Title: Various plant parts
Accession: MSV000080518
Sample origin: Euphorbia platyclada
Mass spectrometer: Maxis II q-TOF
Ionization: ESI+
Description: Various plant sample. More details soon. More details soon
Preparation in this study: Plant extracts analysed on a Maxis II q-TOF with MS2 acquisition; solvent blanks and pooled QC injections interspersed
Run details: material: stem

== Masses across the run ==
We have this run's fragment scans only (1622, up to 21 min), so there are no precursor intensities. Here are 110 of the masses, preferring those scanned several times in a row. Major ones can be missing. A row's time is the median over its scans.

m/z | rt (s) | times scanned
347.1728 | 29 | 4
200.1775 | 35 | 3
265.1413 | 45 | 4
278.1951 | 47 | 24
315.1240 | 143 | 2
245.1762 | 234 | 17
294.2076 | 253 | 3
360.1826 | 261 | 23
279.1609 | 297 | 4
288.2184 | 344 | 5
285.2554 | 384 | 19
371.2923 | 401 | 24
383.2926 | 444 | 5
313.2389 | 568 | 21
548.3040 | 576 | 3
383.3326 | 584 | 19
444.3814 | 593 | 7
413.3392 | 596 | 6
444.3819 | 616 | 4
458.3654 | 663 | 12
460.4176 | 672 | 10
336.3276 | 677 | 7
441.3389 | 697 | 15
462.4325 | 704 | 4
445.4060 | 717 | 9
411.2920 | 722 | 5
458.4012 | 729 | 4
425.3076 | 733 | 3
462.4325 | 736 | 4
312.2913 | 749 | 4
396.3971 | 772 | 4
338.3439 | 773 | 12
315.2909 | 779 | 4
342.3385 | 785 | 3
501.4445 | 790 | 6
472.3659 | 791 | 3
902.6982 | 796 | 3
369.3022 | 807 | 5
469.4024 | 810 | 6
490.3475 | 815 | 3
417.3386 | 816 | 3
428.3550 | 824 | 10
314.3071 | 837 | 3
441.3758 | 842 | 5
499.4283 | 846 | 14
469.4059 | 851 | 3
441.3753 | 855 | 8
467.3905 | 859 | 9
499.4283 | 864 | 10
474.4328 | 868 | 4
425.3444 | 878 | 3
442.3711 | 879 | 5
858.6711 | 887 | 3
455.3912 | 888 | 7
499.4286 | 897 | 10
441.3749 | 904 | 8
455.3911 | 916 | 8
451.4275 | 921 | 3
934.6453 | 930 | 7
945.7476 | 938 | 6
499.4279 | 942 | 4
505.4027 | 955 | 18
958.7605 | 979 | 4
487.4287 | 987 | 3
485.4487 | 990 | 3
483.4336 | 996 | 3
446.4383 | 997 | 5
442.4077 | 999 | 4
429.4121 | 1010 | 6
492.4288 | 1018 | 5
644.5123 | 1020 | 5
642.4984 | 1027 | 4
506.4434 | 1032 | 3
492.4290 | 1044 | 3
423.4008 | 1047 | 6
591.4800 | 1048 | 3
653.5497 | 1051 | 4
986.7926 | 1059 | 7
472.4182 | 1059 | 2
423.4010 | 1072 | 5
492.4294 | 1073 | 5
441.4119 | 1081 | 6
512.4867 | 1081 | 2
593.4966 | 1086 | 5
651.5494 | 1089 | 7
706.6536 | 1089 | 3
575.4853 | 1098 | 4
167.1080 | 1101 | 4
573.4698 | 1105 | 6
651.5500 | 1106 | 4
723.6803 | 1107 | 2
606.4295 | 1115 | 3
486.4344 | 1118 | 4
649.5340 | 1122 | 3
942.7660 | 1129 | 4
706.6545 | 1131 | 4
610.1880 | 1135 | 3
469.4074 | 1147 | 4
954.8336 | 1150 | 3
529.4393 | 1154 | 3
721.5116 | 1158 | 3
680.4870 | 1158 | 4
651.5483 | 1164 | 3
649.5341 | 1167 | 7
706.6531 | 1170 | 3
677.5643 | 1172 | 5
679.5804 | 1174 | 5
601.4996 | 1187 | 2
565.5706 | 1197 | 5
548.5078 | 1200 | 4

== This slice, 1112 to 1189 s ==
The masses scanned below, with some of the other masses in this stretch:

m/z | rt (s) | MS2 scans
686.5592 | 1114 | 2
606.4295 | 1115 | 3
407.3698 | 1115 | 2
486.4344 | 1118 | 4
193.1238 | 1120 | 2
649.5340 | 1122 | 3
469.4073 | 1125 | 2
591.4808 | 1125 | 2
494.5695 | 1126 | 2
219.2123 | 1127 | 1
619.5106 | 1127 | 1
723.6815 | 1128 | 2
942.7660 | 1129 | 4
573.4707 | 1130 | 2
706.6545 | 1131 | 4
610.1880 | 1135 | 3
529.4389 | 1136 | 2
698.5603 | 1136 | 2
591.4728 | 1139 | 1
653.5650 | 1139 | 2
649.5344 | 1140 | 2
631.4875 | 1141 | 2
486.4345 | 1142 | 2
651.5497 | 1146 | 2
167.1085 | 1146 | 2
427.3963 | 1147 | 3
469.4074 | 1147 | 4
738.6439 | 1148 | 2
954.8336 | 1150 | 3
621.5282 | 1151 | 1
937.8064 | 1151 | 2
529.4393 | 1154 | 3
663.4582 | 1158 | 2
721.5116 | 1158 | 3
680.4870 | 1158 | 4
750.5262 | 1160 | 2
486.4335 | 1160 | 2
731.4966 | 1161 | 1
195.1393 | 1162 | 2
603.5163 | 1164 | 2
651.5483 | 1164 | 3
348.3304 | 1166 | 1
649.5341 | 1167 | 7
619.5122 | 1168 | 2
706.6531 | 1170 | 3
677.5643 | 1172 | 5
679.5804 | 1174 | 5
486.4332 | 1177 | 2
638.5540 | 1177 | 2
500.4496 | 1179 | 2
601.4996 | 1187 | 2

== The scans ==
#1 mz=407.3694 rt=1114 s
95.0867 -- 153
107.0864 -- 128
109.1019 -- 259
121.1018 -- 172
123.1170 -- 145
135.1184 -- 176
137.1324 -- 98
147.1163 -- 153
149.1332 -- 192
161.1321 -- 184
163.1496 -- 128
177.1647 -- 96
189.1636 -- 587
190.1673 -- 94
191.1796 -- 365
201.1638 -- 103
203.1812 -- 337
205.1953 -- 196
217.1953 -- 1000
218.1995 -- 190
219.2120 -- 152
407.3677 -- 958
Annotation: Likely formula C30H50O2 ([M+H-2H2O]+, ion C30H47+). Estimated probability 0.78.
Peak assignments:
  m/z 407.3677 C30H47+ precursor
  m/z 219.2120 C16H27+ loss of C14H20
  m/z 217.1953 C16H25+ loss of C14H22
  m/z 205.1953 C15H25+
  m/z 201.1638 C15H21+
  m/z 189.1636 C14H21+
  m/z 177.1647 C13H21+
  m/z 161.1321 C12H17+
  m/z 147.1163 C11H15+
  m/z 137.1324 C10H17+
  m/z 109.1019 C8H13+
  m/z 107.0864 C8H11+
  m/z 95.0867 C7H11+

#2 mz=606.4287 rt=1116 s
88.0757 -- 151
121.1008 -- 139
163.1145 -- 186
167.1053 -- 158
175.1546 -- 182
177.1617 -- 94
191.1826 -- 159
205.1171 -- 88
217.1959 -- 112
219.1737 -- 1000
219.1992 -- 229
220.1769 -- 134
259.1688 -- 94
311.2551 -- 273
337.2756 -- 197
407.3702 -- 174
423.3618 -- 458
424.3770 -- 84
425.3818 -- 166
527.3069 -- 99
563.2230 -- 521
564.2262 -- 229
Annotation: Low-mass fragments fit 88.0757 C4H10NO+. No formula scored well. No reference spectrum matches.

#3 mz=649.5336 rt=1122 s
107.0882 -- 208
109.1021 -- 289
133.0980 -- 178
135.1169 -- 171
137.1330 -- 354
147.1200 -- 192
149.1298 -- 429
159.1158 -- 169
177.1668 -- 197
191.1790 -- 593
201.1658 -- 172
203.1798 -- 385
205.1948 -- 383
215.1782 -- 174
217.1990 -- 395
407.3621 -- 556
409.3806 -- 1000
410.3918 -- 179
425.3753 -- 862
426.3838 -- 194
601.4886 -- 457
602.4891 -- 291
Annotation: Low-mass fragments fit 137.1330 C10H17+, 109.1021 C8H13+. No formula scored well. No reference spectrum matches.

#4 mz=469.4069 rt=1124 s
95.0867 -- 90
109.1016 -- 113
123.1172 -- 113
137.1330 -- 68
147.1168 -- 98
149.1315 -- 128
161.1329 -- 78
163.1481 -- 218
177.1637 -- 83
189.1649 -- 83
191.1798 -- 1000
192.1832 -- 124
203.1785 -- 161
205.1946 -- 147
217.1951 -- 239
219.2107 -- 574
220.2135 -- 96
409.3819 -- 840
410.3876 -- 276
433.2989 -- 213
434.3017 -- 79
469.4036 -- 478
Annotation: Ion formula C32H53O2+; adduct and structure open. Estimated probability 0.92. Class: Prenol lipids. This scan alone may not settle the call.
Structure candidates for C32H52O2 [M+H]+, most likely first:
  beta-amyrin acetate, CC(=O)OC1CCC2(C)C(CCC3(C)C2CC=C2C4CC(C)(C)CCC4(C)CCC23C)C1(C)C (0.06)
  CC(=O)OC1CCC2(C)C(CCC3(C)C2CC=C2C4C(C)C(C)CCC4(C)CCC23C)C1(C)C (0.05)
  other (0.89)
Peak assignments:
  m/z 469.4036 C32H53O2+ precursor
  m/z 409.3819 C30H49+ loss of C2H4O2
  m/z 219.2107 C16H27+
  m/z 217.1951 C16H25+
  m/z 205.1946 C15H25+
  m/z 189.1649 C14H21+
  m/z 177.1637 C13H21+
  m/z 161.1329 C12H17+
  m/z 147.1168 C11H15+
  m/z 137.1330 C10H17+
  m/z 109.1016 C8H13+
  m/z 95.0867 C7H11+

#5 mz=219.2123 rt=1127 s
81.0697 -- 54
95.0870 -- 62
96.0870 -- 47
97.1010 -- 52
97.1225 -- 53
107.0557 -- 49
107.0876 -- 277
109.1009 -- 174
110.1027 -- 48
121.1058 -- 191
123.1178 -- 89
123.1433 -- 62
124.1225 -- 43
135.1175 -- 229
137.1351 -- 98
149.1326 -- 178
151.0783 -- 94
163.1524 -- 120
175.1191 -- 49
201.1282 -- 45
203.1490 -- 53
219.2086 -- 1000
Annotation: Tentative composition C16H27+.

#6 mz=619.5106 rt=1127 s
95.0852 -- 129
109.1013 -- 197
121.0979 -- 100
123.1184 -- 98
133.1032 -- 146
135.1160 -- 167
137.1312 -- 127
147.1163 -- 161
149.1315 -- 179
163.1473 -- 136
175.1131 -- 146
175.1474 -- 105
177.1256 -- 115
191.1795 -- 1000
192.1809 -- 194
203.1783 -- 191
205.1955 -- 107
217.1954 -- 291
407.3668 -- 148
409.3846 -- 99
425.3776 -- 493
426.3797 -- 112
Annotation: No formula scored well. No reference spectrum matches.

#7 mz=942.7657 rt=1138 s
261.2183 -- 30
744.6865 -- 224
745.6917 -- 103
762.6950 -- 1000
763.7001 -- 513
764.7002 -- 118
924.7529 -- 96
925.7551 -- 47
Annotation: A weak lead: HexCer 48:2;O5, C54H103NO11, [M+H]+. Estimated probability 0.72.
Peak assignments:
  m/z 924.7529 C54H102NO10+ loss of H2O
  m/z 763.7001 C52H91O3+
  m/z 762.6950 C48H92NO5+ loss of C6H12O6
  m/z 744.6865 C48H90NO4+ loss of C6H14O7

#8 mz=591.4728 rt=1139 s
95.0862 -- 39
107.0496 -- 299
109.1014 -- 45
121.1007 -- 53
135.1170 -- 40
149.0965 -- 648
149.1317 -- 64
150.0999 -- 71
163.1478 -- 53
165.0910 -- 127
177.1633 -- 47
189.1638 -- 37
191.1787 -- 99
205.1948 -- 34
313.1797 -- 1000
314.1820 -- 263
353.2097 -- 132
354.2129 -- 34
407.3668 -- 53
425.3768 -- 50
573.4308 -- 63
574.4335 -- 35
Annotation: Tentative composition C40H63O3+. This scan alone may not settle the call. Estimated probability 0.75.
Peak assignments:
  m/z 425.3768 C30H49O+ loss of C10H14O2
  m/z 407.3668 C30H47+ loss of C10H16O3
  m/z 353.2097 C23H29O3+
  m/z 313.1797 C20H25O3+
  m/z 177.1633 C13H21+
  m/z 165.0910 C10H13O2+
  m/z 149.0965 C10H13O+
  m/z 109.1014 C8H13+
  m/z 107.0496 C7H7O+

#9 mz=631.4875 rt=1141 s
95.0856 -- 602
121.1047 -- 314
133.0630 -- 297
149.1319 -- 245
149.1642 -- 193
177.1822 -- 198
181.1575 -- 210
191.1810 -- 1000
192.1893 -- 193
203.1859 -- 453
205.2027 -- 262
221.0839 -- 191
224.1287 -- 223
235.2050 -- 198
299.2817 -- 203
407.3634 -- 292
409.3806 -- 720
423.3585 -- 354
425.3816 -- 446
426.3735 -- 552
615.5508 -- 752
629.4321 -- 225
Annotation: No formula scored well. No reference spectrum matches.

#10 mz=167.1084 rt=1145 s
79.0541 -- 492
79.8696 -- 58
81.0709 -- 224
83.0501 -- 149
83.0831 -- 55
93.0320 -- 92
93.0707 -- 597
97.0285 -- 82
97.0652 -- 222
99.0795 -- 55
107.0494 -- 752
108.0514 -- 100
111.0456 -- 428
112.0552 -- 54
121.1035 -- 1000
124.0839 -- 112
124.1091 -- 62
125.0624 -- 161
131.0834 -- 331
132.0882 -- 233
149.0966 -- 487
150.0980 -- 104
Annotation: Precursor loses H2O to 149.0966, C3H6 to 125.0624, C4H8 to 111.0456. Low-mass fragments fit 111.0456 C6H7O2+, 93.0707 C7H9+, 81.0709 C6H9+. No formula scored well. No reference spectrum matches.

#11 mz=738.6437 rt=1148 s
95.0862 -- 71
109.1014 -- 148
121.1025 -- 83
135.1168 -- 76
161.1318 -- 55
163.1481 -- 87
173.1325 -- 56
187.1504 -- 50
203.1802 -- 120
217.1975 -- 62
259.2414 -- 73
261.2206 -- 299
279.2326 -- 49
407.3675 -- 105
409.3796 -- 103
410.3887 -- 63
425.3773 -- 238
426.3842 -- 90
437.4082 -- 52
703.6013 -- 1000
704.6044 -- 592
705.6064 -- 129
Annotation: Precursor loses H2O + NH3 to 703.6013. Low-mass fragments fit 95.0862 C7H11+. Candidate ion formulas, none certain: C48H84NO4+ 0.17. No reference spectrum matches.

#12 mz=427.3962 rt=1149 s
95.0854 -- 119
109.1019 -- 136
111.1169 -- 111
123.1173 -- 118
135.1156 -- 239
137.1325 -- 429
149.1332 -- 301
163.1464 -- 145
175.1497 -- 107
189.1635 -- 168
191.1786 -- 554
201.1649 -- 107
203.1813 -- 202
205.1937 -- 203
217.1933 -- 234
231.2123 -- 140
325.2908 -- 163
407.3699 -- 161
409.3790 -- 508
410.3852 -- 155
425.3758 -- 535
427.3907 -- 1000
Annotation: Ion formula C30H51O+; adduct and structure open. This scan alone may not settle the call. Estimated probability 0.98.
Peak assignments:
  m/z 427.3907 C30H51O+ precursor
  m/z 409.3790 C30H49+ loss of H2O
  m/z 325.2908 C24H37+ loss of C6H14O
  m/z 231.2123 C17H27+ loss of C13H24O
  m/z 217.1933 C16H25+
  m/z 205.1937 C15H25+
  m/z 201.1649 C15H21+
  m/z 189.1635 C14H21+
  m/z 175.1497 C13H19+
  m/z 137.1325 C10H17+
  m/z 111.1169 C8H15+
  m/z 109.1019 C8H13+
  m/z 95.0854 C7H11+

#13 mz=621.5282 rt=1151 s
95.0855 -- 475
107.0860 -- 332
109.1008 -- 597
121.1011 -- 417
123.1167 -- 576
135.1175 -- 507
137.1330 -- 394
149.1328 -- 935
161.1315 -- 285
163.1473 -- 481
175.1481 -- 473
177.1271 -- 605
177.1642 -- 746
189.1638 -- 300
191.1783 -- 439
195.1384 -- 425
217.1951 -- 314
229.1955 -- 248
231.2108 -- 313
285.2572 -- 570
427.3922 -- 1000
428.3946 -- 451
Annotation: Low-mass fragments fit 137.1330 C10H17+, 107.0860 C8H11+. Candidate ion formulas, none certain: C42H69O3+ 0.10. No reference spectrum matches.

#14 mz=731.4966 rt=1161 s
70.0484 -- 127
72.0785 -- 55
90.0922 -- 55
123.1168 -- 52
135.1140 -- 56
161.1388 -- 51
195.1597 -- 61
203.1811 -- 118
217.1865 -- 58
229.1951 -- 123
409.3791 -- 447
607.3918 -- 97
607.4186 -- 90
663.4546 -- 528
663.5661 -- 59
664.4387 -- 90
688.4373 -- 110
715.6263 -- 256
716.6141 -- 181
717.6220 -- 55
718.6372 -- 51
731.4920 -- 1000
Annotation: Low-mass fragments fit 161.1388 C6H17N4O+, 90.0922 C4H12NO+. No formula scored well. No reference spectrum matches.

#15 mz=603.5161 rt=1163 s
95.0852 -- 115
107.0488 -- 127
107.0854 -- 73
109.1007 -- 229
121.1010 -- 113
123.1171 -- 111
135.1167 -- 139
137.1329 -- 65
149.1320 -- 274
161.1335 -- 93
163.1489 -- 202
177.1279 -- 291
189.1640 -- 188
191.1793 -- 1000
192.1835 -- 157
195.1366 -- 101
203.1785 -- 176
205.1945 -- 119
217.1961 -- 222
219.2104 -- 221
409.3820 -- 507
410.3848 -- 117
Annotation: Candidate ion formulas, none certain: C42H67O2+ 0.40. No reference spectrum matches.

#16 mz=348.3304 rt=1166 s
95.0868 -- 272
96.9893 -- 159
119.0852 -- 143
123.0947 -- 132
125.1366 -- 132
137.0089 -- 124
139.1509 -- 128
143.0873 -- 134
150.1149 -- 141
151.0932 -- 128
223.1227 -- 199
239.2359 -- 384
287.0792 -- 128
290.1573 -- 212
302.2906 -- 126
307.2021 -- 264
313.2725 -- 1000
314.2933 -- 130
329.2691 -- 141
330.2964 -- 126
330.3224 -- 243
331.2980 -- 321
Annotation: Precursor loses H2O to 330.3224, C2H6O to 302.2906. Low-mass fragments fit 95.0868 C7H11+. No formula scored well. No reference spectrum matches.

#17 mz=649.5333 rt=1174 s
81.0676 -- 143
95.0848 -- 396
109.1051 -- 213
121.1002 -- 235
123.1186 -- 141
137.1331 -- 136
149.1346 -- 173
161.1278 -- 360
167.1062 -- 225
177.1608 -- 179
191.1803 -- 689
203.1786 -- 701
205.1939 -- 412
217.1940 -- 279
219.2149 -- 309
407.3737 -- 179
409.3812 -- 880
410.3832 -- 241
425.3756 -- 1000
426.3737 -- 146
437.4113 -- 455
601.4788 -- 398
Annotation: Low-mass fragments fit 137.1331 C10H17+. No formula scored well. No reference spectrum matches.

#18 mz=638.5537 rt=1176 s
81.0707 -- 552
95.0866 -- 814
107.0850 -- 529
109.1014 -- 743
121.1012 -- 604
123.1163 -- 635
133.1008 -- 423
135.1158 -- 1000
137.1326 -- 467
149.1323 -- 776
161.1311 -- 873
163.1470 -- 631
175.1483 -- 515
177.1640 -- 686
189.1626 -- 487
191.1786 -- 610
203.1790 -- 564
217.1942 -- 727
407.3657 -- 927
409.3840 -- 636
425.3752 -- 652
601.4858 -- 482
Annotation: Low-mass fragments fit 95.0866 C7H11+, 81.0707 C6H9+. Candidate ion formulas, none certain: C42H72NO3+ 0.13. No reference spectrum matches.

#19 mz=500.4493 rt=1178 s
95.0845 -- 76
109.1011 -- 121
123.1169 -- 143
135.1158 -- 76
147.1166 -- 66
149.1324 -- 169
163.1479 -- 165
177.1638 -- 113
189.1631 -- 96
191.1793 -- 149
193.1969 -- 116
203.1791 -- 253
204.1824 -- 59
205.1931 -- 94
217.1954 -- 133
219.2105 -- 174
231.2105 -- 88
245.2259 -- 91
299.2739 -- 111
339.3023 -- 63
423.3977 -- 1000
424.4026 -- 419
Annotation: Likely formula C33H54O2 ([M+NH4]+, ion C33H58NO2+). This scan alone may not settle the call. Estimated probability 0.89.
Peak assignments:
  m/z 423.3977 C31H51+ loss of C2H7NO2
  m/z 339.3023 C25H39+ loss of C8H19NO2
  m/z 299.2739 C22H35+
  m/z 245.2259 C18H29+
  m/z 231.2105 C17H27+
  m/z 219.2105 C16H27+
  m/z 217.1954 C16H25+
  m/z 205.1931 C15H25+
  m/z 193.1969 C14H25+
  m/z 189.1631 C14H21+
  m/z 177.1638 C13H21+
  m/z 147.1166 C11H15+
  m/z 109.1011 C8H13+
  m/z 95.0845 C7H11+

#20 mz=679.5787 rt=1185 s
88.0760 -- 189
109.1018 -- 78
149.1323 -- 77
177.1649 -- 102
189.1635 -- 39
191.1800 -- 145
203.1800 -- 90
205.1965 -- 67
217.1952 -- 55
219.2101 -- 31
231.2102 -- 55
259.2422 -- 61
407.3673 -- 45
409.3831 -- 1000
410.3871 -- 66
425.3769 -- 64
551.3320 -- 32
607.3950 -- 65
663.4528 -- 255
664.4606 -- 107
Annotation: Low-mass fragments fit 109.1018 C8H13+, 88.0760 C4H10NO+. No formula scored well. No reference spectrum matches.

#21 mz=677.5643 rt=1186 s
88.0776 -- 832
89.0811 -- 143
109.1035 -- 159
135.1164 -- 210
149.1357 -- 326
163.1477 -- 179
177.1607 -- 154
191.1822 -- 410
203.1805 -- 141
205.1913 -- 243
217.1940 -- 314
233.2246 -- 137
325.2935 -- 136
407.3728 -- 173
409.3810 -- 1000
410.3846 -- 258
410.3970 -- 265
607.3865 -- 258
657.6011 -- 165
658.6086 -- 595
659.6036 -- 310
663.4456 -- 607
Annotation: No formula scored well. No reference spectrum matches.

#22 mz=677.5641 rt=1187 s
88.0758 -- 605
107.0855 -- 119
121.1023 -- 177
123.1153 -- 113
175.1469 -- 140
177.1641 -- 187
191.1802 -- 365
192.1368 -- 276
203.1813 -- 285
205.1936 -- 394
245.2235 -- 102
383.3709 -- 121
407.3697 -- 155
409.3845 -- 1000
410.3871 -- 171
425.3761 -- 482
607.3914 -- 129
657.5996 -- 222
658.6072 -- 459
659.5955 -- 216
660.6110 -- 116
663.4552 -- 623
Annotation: Low-mass fragments fit 88.0758 C4H10NO+. No formula scored well. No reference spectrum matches.

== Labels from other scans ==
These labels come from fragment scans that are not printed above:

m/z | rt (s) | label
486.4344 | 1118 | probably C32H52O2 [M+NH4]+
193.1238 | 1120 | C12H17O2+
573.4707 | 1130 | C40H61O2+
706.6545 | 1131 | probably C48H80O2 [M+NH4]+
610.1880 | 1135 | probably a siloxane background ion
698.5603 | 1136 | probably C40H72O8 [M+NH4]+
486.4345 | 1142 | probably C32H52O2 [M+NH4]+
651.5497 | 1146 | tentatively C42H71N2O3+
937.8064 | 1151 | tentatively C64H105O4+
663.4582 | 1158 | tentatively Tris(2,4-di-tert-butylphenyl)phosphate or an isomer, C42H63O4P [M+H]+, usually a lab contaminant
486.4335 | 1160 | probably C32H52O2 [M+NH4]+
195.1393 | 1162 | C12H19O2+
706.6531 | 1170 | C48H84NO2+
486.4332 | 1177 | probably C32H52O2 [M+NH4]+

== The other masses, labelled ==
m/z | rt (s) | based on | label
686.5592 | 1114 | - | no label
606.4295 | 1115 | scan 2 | no label
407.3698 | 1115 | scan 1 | probably C30H50O2 [M+H-2H2O]+
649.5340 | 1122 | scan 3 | no label
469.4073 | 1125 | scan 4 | probably C32H53O2+
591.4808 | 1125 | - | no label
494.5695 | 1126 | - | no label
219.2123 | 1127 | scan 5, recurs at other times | tentatively C16H27+ (perhaps background, or a peak's tail)
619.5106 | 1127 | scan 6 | no label
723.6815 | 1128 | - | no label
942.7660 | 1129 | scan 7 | tentatively HexCer 48:2;O5, C54H103NO11 [M+H]+
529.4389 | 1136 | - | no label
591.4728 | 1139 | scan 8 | tentatively C40H63O3+
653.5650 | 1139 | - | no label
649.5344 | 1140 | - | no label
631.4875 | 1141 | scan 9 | no label
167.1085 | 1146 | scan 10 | no label
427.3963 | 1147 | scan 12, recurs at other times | probably C30H51O+ (perhaps background, or a peak's tail)
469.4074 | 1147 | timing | probably [M+H]+ of the molecule that gives 486.4345 (C32H52O2)
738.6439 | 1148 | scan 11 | no label
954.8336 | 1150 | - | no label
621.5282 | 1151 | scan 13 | no label
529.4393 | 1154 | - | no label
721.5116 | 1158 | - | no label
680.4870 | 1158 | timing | probably [M+NH4]+ of the molecule that gives 663.4582 (tentatively Tris(2,4-di-tert-butylphenyl)phosphate or an isomer), usually a lab contaminant
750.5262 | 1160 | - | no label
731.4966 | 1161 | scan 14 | no label
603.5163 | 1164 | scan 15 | no label
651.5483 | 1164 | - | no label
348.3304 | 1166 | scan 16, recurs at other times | no label (perhaps background, or a peak's tail)
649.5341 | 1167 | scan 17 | no label
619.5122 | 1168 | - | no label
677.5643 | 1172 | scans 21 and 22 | no label
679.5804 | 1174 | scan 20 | no label
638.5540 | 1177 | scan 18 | no label
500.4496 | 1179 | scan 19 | probably C33H54O2 [M+NH4]+
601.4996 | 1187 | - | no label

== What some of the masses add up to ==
- At 1142 s, 2 masses probably come from one molecule, C32H52O2: 486.4345 [M+NH4]+ and 469.4074 [M+H]+.
- At 1158 s, 2 masses probably come from one molecule, tentatively Tris(2,4-di-tert-butylphenyl)phosphate or an isomer (C42H63O4P), usually a lab contaminant: 663.4582 [M+H]+ and 680.4870 [M+NH4]+.